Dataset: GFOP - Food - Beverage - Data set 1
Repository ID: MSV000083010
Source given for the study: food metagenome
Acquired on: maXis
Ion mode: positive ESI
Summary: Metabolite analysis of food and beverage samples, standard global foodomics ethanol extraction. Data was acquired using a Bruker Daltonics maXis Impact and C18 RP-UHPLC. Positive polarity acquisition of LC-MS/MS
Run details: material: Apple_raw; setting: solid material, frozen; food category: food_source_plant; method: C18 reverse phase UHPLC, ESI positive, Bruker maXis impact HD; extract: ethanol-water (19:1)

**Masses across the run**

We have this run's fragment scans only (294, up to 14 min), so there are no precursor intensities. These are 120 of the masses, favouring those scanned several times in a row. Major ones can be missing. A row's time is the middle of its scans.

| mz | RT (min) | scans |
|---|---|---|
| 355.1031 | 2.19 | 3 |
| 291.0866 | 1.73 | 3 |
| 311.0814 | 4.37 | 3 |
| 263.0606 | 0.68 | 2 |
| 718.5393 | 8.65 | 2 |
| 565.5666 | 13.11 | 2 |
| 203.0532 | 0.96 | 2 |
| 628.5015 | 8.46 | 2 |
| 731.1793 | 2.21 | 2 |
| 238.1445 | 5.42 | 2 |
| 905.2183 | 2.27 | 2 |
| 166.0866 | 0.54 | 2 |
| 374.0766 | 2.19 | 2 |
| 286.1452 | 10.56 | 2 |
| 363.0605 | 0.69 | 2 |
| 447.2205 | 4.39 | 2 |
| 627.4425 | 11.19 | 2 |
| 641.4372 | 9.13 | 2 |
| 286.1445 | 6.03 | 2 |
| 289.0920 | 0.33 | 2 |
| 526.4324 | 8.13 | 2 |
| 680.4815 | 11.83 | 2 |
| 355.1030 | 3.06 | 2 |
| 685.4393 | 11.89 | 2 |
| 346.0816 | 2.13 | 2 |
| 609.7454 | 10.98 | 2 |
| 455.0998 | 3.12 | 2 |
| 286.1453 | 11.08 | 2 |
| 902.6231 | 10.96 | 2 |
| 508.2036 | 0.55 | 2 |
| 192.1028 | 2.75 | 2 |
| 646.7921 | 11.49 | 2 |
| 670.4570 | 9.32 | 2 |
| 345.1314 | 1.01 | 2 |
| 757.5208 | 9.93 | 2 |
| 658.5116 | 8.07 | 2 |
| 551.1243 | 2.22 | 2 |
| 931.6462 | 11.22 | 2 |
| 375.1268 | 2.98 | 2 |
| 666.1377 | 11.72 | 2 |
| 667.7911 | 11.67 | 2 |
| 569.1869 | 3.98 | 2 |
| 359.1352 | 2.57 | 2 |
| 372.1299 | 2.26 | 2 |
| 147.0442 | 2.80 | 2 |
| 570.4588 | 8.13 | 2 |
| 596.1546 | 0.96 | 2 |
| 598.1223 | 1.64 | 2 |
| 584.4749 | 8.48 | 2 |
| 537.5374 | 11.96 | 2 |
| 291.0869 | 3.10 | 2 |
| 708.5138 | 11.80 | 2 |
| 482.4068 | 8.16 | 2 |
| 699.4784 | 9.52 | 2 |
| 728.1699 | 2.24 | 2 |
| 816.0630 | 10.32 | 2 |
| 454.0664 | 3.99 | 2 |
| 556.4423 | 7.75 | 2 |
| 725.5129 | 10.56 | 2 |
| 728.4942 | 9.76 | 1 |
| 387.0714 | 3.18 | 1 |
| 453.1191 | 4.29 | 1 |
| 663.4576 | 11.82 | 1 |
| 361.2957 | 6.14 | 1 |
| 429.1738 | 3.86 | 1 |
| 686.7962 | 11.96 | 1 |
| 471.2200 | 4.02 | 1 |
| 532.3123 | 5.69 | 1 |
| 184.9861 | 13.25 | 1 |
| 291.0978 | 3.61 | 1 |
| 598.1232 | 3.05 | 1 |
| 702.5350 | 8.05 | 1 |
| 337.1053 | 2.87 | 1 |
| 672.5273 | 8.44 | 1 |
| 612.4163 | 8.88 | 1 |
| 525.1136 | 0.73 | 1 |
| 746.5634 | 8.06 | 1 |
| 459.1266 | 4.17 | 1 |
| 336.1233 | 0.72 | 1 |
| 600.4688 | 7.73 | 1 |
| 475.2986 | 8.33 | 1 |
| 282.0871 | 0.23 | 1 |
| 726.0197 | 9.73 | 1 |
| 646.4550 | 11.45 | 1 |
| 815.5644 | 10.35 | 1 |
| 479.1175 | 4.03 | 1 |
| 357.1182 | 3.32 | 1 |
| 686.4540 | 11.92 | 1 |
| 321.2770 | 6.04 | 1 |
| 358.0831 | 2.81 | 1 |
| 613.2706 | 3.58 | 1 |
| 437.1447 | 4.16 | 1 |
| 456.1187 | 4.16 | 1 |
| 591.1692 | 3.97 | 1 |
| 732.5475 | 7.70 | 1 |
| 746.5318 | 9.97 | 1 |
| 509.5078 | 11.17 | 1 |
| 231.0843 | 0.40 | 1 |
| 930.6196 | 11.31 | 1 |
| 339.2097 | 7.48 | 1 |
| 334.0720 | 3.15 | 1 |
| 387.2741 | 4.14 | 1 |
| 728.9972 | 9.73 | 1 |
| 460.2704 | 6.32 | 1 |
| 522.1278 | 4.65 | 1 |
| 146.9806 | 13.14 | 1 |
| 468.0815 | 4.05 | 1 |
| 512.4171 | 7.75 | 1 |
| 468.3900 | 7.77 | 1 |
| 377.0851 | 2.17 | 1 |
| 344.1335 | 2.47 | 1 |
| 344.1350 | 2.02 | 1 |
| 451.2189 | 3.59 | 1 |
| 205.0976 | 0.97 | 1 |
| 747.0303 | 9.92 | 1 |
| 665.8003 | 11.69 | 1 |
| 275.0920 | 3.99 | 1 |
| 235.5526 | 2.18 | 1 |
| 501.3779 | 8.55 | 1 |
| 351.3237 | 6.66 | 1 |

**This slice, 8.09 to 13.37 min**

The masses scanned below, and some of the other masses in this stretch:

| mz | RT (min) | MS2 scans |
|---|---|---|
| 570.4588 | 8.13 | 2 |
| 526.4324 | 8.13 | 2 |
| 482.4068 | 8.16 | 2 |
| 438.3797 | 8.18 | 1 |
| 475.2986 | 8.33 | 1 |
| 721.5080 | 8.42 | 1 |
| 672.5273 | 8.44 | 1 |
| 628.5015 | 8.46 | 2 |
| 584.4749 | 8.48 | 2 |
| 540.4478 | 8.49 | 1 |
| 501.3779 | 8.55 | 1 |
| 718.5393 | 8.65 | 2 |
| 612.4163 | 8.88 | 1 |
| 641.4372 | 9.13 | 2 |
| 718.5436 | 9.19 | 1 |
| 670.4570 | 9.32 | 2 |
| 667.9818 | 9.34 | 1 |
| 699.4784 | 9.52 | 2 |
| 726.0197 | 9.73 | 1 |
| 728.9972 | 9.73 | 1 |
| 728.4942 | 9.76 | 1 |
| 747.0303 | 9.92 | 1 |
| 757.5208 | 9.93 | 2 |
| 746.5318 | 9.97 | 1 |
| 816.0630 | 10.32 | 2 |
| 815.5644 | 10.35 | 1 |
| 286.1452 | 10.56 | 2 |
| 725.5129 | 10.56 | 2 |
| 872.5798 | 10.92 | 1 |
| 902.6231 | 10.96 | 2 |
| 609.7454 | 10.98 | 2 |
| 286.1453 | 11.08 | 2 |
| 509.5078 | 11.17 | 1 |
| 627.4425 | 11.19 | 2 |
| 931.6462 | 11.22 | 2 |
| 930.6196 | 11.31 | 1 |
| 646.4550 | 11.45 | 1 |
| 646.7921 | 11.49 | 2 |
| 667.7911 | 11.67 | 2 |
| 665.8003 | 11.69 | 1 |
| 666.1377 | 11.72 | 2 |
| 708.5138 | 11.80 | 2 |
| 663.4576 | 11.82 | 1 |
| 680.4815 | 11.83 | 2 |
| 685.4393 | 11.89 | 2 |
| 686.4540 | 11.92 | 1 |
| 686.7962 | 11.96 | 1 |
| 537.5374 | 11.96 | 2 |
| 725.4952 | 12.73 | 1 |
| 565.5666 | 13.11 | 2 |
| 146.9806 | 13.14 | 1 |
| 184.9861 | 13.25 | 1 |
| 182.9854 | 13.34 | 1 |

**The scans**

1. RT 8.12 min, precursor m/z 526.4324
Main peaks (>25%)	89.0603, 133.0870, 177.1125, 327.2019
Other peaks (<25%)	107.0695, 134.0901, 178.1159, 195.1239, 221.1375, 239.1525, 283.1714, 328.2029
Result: C27H60NO8+; most likely C27H56O8 as [M+NH4]+. No structure assigned. This scan alone may not settle the call.
Fragment ions: 327.2019 C14H31O8+ (C13H29N lost); 107.0695 C4H11O3+
Candidates for C27H56O8 [M+NH4]+, with the chance of each: CCCCCCCCCCCCCOCCOCCOCCOCCOCCOCCOCCO, p=0.13; CC(C)CCCCCCCCCCOCCOCCOCCOCCOCCOCCOCCO, p=0.11; other, p=0.76

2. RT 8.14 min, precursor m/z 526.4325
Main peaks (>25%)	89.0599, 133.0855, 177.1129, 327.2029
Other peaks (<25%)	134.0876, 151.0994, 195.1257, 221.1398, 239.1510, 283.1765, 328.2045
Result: C27H60NO8+; most likely C27H56O8 as [M+NH4]+. No structure assigned.
Fragment ions: 327.2029 C14H31O8+ (C13H29N lost); 283.1765 C12H27O7+
Candidates for C27H56O8 [M+NH4]+, with the chance of each: CCCCCCCCCCCCCOCCOCCOCCOCCOCCOCCOCCO, p=0.19; CCCCCCCCCCCC(C)OCCOCCOCCOCCOCCOCCOCCO (in silico), p=0.10; other, p=0.71

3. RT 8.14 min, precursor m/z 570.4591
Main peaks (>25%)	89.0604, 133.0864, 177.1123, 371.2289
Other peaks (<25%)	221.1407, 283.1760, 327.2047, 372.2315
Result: C29H64NO9+; most likely C29H60O9 as [M+NH4]+. No structure assigned.
Fragment ions: 371.2289 C16H35O9+ (C13H29N lost); 283.1760 C12H27O7+; 221.1407 C13H19NO2+•; 177.1123 C8H17O4+; 133.0864 C6H13O3+; 89.0604 C4H9O2+
Candidates for C29H60O9 [M+NH4]+, with the chance of each: CCCCCCCCCCCC(C)OCCOCCOCCOCCOCCOCCOCCOCCO, p=0.26; CCCCCCCCCCCCCOCCOCCOCCOCCOCCOCCOCCOCCO, p=0.14; CCCCCCCCCCC(CC)OCCOCCOCCOCCOCCOCCOCCOCCO (in silico), p=0.04; CCCCCCC(CCCCCC)OCCOCCOCCOCCOCCOCCOCCOCCO (in silico), p=0.03; other, p=0.53

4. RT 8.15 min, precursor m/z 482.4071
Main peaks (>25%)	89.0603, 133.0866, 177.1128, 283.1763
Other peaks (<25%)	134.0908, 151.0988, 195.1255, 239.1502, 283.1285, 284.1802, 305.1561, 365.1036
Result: C25H56NO7+; most likely C25H52O7 as [M+NH4]+. No structure assigned.
Fragment ions: 283.1763 C12H27O7+ (C13H29N lost); 239.1502 C10H23O6+
Candidates for C25H52O7 [M+NH4]+, with the chance of each: CCCCCCCCCCCCCOCCOCCOCCOCCOCCOCCO, p=0.27; CCCCCCCCCCCC(C)OCCOCCOCCOCCOCCOCCO (in silico), p=0.08; other, p=0.65

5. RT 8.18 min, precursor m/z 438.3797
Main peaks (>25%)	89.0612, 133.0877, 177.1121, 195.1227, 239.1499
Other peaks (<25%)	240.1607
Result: C23H52NO6+; most likely C23H48O6 as [M+NH4]+. No structure assigned.

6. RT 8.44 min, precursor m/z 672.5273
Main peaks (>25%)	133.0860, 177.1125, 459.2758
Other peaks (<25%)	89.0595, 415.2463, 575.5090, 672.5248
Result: C34H74NO11+; most likely C34H70O11 as [M+NH4]+. No structure assigned.
Fragment ions: 672.5248 C34H74NO11+ (precursor); 177.1125 C8H17O4+; 133.0860 C6H13O3+; 89.0595 C4H9O2+
Candidates for C34H70O11 [M+NH4]+, with the chance of each: CCCCCCCCCCCCCCOCCOCCOCCOCCOCCOCCOCCOCCOCCOCCO, p=0.28; CCCCCCCCCCCCC(C)OCCOCCOCCOCCOCCOCCOCCOCCOCCOCCO (in silico), p=0.05; other, p=0.67

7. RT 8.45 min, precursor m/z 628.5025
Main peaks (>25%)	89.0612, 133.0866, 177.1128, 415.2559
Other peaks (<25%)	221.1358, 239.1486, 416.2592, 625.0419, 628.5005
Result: C32H70NO10+; most likely C32H66O10 as [M+NH4]+. No structure assigned.

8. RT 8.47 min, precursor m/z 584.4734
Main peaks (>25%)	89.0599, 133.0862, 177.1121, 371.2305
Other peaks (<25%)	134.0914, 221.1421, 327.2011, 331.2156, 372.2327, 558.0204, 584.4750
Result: Best ion formula, uncertain: C30H66NO9+.
Fragment ions: 584.4750 C30H66NO9+ (precursor); 327.2011 C14H31O8+; 177.1121 C8H17O4+; 133.0862 C6H13O3+; 89.0599 C4H9O2+
Candidates for C30H62O9 [M+NH4]+, with the chance of each: CCCCCCCCCCCCCCOCCOCCOCCOCCOCCOCCOCCOCCO, p=0.47; other, p=0.53

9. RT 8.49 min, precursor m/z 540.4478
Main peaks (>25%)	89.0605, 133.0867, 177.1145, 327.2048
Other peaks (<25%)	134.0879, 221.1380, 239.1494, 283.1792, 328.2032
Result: Best ion formula, uncertain: C28H62NO8+.
Fragment ions: 239.1494 C10H23O6+

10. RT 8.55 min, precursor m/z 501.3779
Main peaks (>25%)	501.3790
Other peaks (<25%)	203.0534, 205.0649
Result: C26H54NaO7+; most likely C26H54O7 as [M+Na]+. No structure assigned. This ion alone may not settle the call.
Fragment ions: 501.3790 C26H54NaO7+ (precursor); 203.0534 C6H12NaO6+

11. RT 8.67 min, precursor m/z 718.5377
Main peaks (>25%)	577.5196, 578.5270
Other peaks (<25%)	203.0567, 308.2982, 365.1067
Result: [M+H]+ of PE 34:1, C39H76NO8P (rule-based lipid annotation). Sum composition; the individual chains are not resolved.
Fragment ions: 578.5270 C33H73NO4P+ (C6H4O4 lost); 577.5196 C37H69O4+ (C2H8NO4P lost)

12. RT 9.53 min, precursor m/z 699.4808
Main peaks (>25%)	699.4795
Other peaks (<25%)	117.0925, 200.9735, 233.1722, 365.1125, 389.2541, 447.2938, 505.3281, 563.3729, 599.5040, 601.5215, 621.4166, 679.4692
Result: Best ion formula, uncertain: C39H70O8P+. The selected precursor is its M+2 isotope peak.

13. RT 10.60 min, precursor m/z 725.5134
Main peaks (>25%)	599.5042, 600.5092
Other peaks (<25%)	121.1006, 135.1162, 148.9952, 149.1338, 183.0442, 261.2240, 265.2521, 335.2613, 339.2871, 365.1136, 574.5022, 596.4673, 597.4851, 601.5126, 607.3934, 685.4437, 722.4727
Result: C41H74O8P+; most likely C41H73O8P as [M+H]+. No structure assigned.
Fragment ions: 599.5042 C39H67O4+ (C2H7O4P lost); 265.2521 C18H33O+; 183.0442 C12H7O2+; 135.1162 C10H15+; 121.1006 C9H13+

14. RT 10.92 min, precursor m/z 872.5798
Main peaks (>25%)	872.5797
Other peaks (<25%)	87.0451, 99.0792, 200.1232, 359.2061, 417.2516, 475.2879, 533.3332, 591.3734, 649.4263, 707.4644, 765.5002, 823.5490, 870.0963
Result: Best ion formula, uncertain: C50H83NO9P+. This scan alone may not settle the call.

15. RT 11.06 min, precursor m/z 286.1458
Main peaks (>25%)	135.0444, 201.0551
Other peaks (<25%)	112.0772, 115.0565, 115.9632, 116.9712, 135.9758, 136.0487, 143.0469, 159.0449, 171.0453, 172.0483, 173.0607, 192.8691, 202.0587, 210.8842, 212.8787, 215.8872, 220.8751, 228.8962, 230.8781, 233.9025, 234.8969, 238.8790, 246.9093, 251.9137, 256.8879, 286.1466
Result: Ion formula C17H20NO3+; adduct and structure open.
Fragment ions: 286.1466 C17H20NO3+ (precursor); 201.0551 C12H9O3+ (C5H11N lost); 173.0607 C11H9O2+ (C6H11NO lost); 159.0449 C10H7O2+ (C7H13NO lost); 135.0444 C8H7O2+ (C9H13NO lost)

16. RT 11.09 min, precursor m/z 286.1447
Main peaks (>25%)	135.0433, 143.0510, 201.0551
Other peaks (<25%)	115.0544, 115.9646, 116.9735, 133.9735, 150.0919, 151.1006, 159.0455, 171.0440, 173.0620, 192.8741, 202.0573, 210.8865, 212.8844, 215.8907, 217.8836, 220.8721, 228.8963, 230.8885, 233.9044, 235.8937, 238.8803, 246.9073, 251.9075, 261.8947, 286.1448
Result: Ion formula C17H20NO3+; adduct and structure open. This scan alone may not settle the call.

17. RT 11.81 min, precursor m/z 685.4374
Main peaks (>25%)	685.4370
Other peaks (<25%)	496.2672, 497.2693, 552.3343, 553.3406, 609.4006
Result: Best ion formula, uncertain: C42H63NaO4P+. This ion alone may not settle the call.

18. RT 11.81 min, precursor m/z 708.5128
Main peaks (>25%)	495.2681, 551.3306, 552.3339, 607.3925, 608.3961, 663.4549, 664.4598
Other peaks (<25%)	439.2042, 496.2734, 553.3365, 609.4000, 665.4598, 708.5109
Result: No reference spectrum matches. Formula candidates: C44H71NO4P+, score 0.18. Precursor loses C2H7N to 663.4549.

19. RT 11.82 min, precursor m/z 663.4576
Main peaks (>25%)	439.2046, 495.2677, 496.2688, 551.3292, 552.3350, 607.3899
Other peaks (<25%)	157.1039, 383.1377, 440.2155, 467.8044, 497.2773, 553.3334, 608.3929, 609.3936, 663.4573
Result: Level 2: Tris(2,4-di-tert-butylphenyl)phosphate | C42H63O4P | [M+H]+ | CC(C)(C)c1ccc(OP(=O)(Oc2ccc(C(C)(C)C)cc2C(C)(C)C)Oc2ccc(C(C)(C)C)cc2C(C)(C)C)c(C(C)(C)C)c1 Isomers are not excluded.
Fragment ions: 663.4573 C42H64O4P+ (precursor); 551.3292 C34H48O4P+ (C8H16 lost); 495.2677 C30H40O4P+ (C12H24 lost); 439.2046 C26H32O4P+

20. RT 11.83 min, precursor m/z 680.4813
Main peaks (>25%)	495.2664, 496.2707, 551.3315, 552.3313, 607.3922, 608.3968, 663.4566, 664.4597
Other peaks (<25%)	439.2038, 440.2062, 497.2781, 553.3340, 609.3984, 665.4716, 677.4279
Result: Comes out with scan 19, and together they fit one molecule, C42H63O4P, as [M+H]+ there and [M+NH4]+ here. That would make the ion C42H67NO4P+.
Fragment ions: 663.4566 C42H64O4P+ (NH3 lost); 607.3922 C38H56O4P+ (C4H11N lost); 495.2664 C30H40O4P+ (C12H27N lost); 439.2038 C26H32O4P+

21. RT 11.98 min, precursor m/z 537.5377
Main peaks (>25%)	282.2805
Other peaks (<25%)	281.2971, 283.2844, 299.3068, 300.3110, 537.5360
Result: Tentatively N-[2-(hexadecanoylamino)ethyl]hexadecanamide, CCCCCCCCCCCCCCCC(=O)NCCNC(=O)CCCCCCCCCCCCCCC or a related isomer (C34H68N2O2, [M+H]+).
Fragment ions: 537.5360 C34H69N2O2+ (precursor); 299.3068 C18H39N2O+; 282.2805 C18H36NO+

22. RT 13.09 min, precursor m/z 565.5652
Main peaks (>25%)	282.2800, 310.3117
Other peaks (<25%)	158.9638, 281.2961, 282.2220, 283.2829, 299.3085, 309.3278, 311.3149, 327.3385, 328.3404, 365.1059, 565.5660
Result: Tentatively N-[2-(hexadecanoylamino)ethyl]octadecanamide, CCCCCCCCCCCCCCCCCC(=O)NCCNC(=O)CCCCCCCCCCCCCCC or a related isomer (C36H72N2O2, [M+H]+).
Fragment ions: 565.5660 C36H73N2O2+ (precursor); 327.3385 C20H43N2O+; 310.3117 C20H40NO+; 309.3278 C20H41N2+; 282.2800 C18H36NO+; 281.2961 C18H37N2+

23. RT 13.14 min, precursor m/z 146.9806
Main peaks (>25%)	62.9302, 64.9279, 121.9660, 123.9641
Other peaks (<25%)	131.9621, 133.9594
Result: Reads as inorganic or metal-containing ion.

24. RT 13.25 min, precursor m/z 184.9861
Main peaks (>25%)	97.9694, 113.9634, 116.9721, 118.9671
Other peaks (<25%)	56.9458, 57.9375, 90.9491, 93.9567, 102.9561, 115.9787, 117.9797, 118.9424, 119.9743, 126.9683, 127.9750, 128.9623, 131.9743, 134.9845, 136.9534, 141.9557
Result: Reads as inorganic or metal-containing ion.

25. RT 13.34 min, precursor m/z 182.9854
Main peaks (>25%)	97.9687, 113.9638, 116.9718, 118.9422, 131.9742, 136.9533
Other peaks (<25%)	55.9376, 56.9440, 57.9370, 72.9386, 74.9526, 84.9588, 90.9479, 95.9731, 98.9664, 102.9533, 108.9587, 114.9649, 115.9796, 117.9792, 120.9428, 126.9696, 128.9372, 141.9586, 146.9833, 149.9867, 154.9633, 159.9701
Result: Reads as inorganic or metal-containing ion.

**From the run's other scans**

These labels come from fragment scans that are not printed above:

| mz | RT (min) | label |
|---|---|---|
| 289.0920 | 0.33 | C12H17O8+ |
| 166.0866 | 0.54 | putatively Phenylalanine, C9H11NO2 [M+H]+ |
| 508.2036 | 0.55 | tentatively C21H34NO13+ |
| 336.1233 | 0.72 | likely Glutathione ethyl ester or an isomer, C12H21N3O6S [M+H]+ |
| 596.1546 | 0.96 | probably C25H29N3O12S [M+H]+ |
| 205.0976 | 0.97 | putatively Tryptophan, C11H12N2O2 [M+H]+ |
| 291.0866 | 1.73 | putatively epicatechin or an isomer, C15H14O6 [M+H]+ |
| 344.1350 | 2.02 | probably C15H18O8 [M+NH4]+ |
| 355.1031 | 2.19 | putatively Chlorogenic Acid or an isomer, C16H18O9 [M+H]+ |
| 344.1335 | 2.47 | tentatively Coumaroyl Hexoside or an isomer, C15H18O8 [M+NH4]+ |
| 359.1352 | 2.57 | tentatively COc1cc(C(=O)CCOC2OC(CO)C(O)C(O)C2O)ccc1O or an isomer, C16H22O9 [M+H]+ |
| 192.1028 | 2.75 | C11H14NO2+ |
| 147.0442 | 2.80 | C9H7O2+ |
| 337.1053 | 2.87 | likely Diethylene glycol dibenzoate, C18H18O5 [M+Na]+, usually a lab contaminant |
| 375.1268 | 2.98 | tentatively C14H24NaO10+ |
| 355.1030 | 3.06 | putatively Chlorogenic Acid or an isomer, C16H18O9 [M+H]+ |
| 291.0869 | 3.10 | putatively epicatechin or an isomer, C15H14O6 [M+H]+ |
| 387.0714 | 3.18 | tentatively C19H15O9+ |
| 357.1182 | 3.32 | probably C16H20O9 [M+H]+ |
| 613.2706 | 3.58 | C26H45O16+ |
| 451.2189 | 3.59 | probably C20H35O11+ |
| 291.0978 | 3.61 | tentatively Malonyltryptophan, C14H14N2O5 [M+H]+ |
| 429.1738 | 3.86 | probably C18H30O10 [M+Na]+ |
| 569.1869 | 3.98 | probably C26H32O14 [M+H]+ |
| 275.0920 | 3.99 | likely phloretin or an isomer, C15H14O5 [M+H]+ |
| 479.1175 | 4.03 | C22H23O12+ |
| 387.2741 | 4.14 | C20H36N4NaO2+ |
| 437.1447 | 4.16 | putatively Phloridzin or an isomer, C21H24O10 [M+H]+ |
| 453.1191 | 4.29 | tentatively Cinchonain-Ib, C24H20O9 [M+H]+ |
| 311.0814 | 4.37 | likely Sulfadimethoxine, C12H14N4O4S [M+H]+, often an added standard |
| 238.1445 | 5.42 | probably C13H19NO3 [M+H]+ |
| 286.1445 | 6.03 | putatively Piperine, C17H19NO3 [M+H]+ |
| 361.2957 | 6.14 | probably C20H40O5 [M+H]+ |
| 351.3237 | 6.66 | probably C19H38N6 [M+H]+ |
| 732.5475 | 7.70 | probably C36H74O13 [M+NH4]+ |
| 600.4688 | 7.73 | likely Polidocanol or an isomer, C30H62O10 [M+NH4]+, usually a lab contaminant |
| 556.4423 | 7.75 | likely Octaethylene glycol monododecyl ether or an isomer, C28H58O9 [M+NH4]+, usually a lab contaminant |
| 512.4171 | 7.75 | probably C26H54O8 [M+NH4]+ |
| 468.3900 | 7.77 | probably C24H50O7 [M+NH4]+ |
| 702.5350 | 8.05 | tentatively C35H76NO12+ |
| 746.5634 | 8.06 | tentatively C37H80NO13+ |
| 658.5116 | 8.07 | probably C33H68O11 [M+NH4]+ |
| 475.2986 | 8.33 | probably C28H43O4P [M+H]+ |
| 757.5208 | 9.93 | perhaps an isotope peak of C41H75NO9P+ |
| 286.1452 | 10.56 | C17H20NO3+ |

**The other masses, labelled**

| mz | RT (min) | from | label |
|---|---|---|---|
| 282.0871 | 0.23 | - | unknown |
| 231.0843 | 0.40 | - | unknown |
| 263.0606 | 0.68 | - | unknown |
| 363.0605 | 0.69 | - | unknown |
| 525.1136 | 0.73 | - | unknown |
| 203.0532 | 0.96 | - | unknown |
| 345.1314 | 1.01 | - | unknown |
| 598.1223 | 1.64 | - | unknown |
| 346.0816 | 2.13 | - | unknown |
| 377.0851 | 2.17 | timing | probably [M+Na]+ of the molecule that gives 355.1031 (putatively Chlorogenic Acid or an isomer) |
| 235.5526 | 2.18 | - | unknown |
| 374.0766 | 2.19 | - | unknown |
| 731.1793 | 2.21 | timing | probably [2M+Na]+ of the molecule that gives 355.1031 (putatively Chlorogenic Acid or an isomer) |
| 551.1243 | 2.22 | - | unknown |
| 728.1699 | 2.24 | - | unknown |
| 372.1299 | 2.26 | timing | probably [M+NH4]+ of the molecule that gives 355.1031 (putatively Chlorogenic Acid or an isomer) |
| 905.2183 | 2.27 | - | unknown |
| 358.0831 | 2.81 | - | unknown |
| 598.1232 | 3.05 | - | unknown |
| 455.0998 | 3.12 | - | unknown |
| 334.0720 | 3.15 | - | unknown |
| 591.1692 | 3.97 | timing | probably [M+Na]+ of the molecule that gives 569.1869 (C26H32O14) |
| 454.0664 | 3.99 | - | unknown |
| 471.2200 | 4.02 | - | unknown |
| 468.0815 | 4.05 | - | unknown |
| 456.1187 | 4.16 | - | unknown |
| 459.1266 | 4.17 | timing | probably [M+Na]+ of the molecule that gives 437.1447 (putatively Phloridzin or an isomer) |
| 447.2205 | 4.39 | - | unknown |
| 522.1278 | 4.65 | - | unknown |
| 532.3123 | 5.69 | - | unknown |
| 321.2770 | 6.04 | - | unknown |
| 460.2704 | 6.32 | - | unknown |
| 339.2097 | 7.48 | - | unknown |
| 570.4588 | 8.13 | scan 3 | probably C29H60O9 [M+NH4]+ |
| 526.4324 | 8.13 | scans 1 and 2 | probably C27H56O8 [M+NH4]+ |
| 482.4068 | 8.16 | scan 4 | probably C25H52O7 [M+NH4]+ |
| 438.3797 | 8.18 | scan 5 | probably C23H48O6 [M+NH4]+ |
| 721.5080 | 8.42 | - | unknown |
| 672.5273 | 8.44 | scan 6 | probably C34H70O11 [M+NH4]+, in a PEG-type series, so probably a contaminant |
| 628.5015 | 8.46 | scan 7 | probably C32H66O10 [M+NH4]+, in a PEG-type series, so probably a contaminant |
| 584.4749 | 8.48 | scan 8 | tentatively C30H66NO9+, in a PEG-type series, so probably a contaminant |
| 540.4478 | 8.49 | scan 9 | tentatively C28H62NO8+, in a PEG-type series, so probably a contaminant |
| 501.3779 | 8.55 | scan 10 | probably C26H54O7 [M+Na]+ |
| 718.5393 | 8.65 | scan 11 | PE 34:1, C39H76NO8P [M+H]+ |
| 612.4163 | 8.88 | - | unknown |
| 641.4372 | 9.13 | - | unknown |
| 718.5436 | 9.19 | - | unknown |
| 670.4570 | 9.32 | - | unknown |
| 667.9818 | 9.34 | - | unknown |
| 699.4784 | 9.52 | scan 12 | perhaps an isotope peak of C39H70O8P+ |
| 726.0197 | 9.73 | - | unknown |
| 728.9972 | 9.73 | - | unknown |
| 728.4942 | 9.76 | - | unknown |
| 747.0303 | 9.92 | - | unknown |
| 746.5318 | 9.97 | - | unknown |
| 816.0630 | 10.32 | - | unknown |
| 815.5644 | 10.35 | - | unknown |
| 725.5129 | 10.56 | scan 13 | probably C41H73O8P [M+H]+ |
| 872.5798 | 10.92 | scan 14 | tentatively C50H83NO9P+ |
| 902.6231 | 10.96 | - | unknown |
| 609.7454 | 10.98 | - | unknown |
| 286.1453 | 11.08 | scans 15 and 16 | C17H20NO3+ |
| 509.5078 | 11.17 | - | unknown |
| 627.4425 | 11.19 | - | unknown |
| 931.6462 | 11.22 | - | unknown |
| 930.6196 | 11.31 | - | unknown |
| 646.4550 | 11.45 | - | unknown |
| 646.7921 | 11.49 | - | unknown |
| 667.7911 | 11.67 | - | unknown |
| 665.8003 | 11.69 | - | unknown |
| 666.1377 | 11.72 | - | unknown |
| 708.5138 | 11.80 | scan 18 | unknown |
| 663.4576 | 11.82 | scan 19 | putatively Tris(2,4-di-tert-butylphenyl)phosphate, C42H63O4P [M+H]+, usually a lab contaminant |
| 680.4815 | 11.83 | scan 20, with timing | probably [M+NH4]+ of the molecule that gives 663.4576 (putatively Tris(2,4-di-tert-butylphenyl)phosphate), usually a lab contaminant |
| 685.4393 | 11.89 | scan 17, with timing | probably [M+Na]+ of the molecule that gives 663.4576 (putatively Tris(2,4-di-tert-butylphenyl)phosphate), usually a lab contaminant |
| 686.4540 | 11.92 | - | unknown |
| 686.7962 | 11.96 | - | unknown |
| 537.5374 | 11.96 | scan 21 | tentatively N-[2-(hexadecanoylamino)ethyl]hexadecanamide or an isomer, C34H68N2O2 [M+H]+, usually a lab contaminant |
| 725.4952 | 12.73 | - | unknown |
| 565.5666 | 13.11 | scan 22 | tentatively N-[2-(hexadecanoylamino)ethyl]octadecanamide or an isomer, C36H72N2O2 [M+H]+, usually a lab contaminant |
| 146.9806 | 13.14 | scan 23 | probably an inorganic or metal-containing ion |
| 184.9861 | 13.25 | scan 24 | probably an inorganic or metal-containing ion |
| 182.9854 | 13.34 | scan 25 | probably an inorganic or metal-containing ion |

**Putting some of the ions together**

- At 2.19 min, 4 masses probably come from one molecule, putatively Chlorogenic Acid or an isomer (C16H18O9): 355.1031 [M+H]+, 377.0851 [M+Na]+, 372.1299 [M+NH4]+ and 731.1793 [2M+Na]+.
- At 3.98 min, 2 masses probably come from one molecule, C26H32O14: 569.1869 [M+H]+ and 591.1692 [M+Na]+.
- At 4.16 min, 2 masses probably come from one molecule, putatively Phloridzin or an isomer (C21H24O10): 437.1447 [M+H]+ and 459.1266 [M+Na]+.
- At 11.82 min, 3 masses probably come from one molecule, putatively Tris(2,4-di-tert-butylphenyl)phosphate (C42H63O4P), usually a lab contaminant: 663.4576 [M+H]+, 685.4393 [M+Na]+ and 680.4815 [M+NH4]+.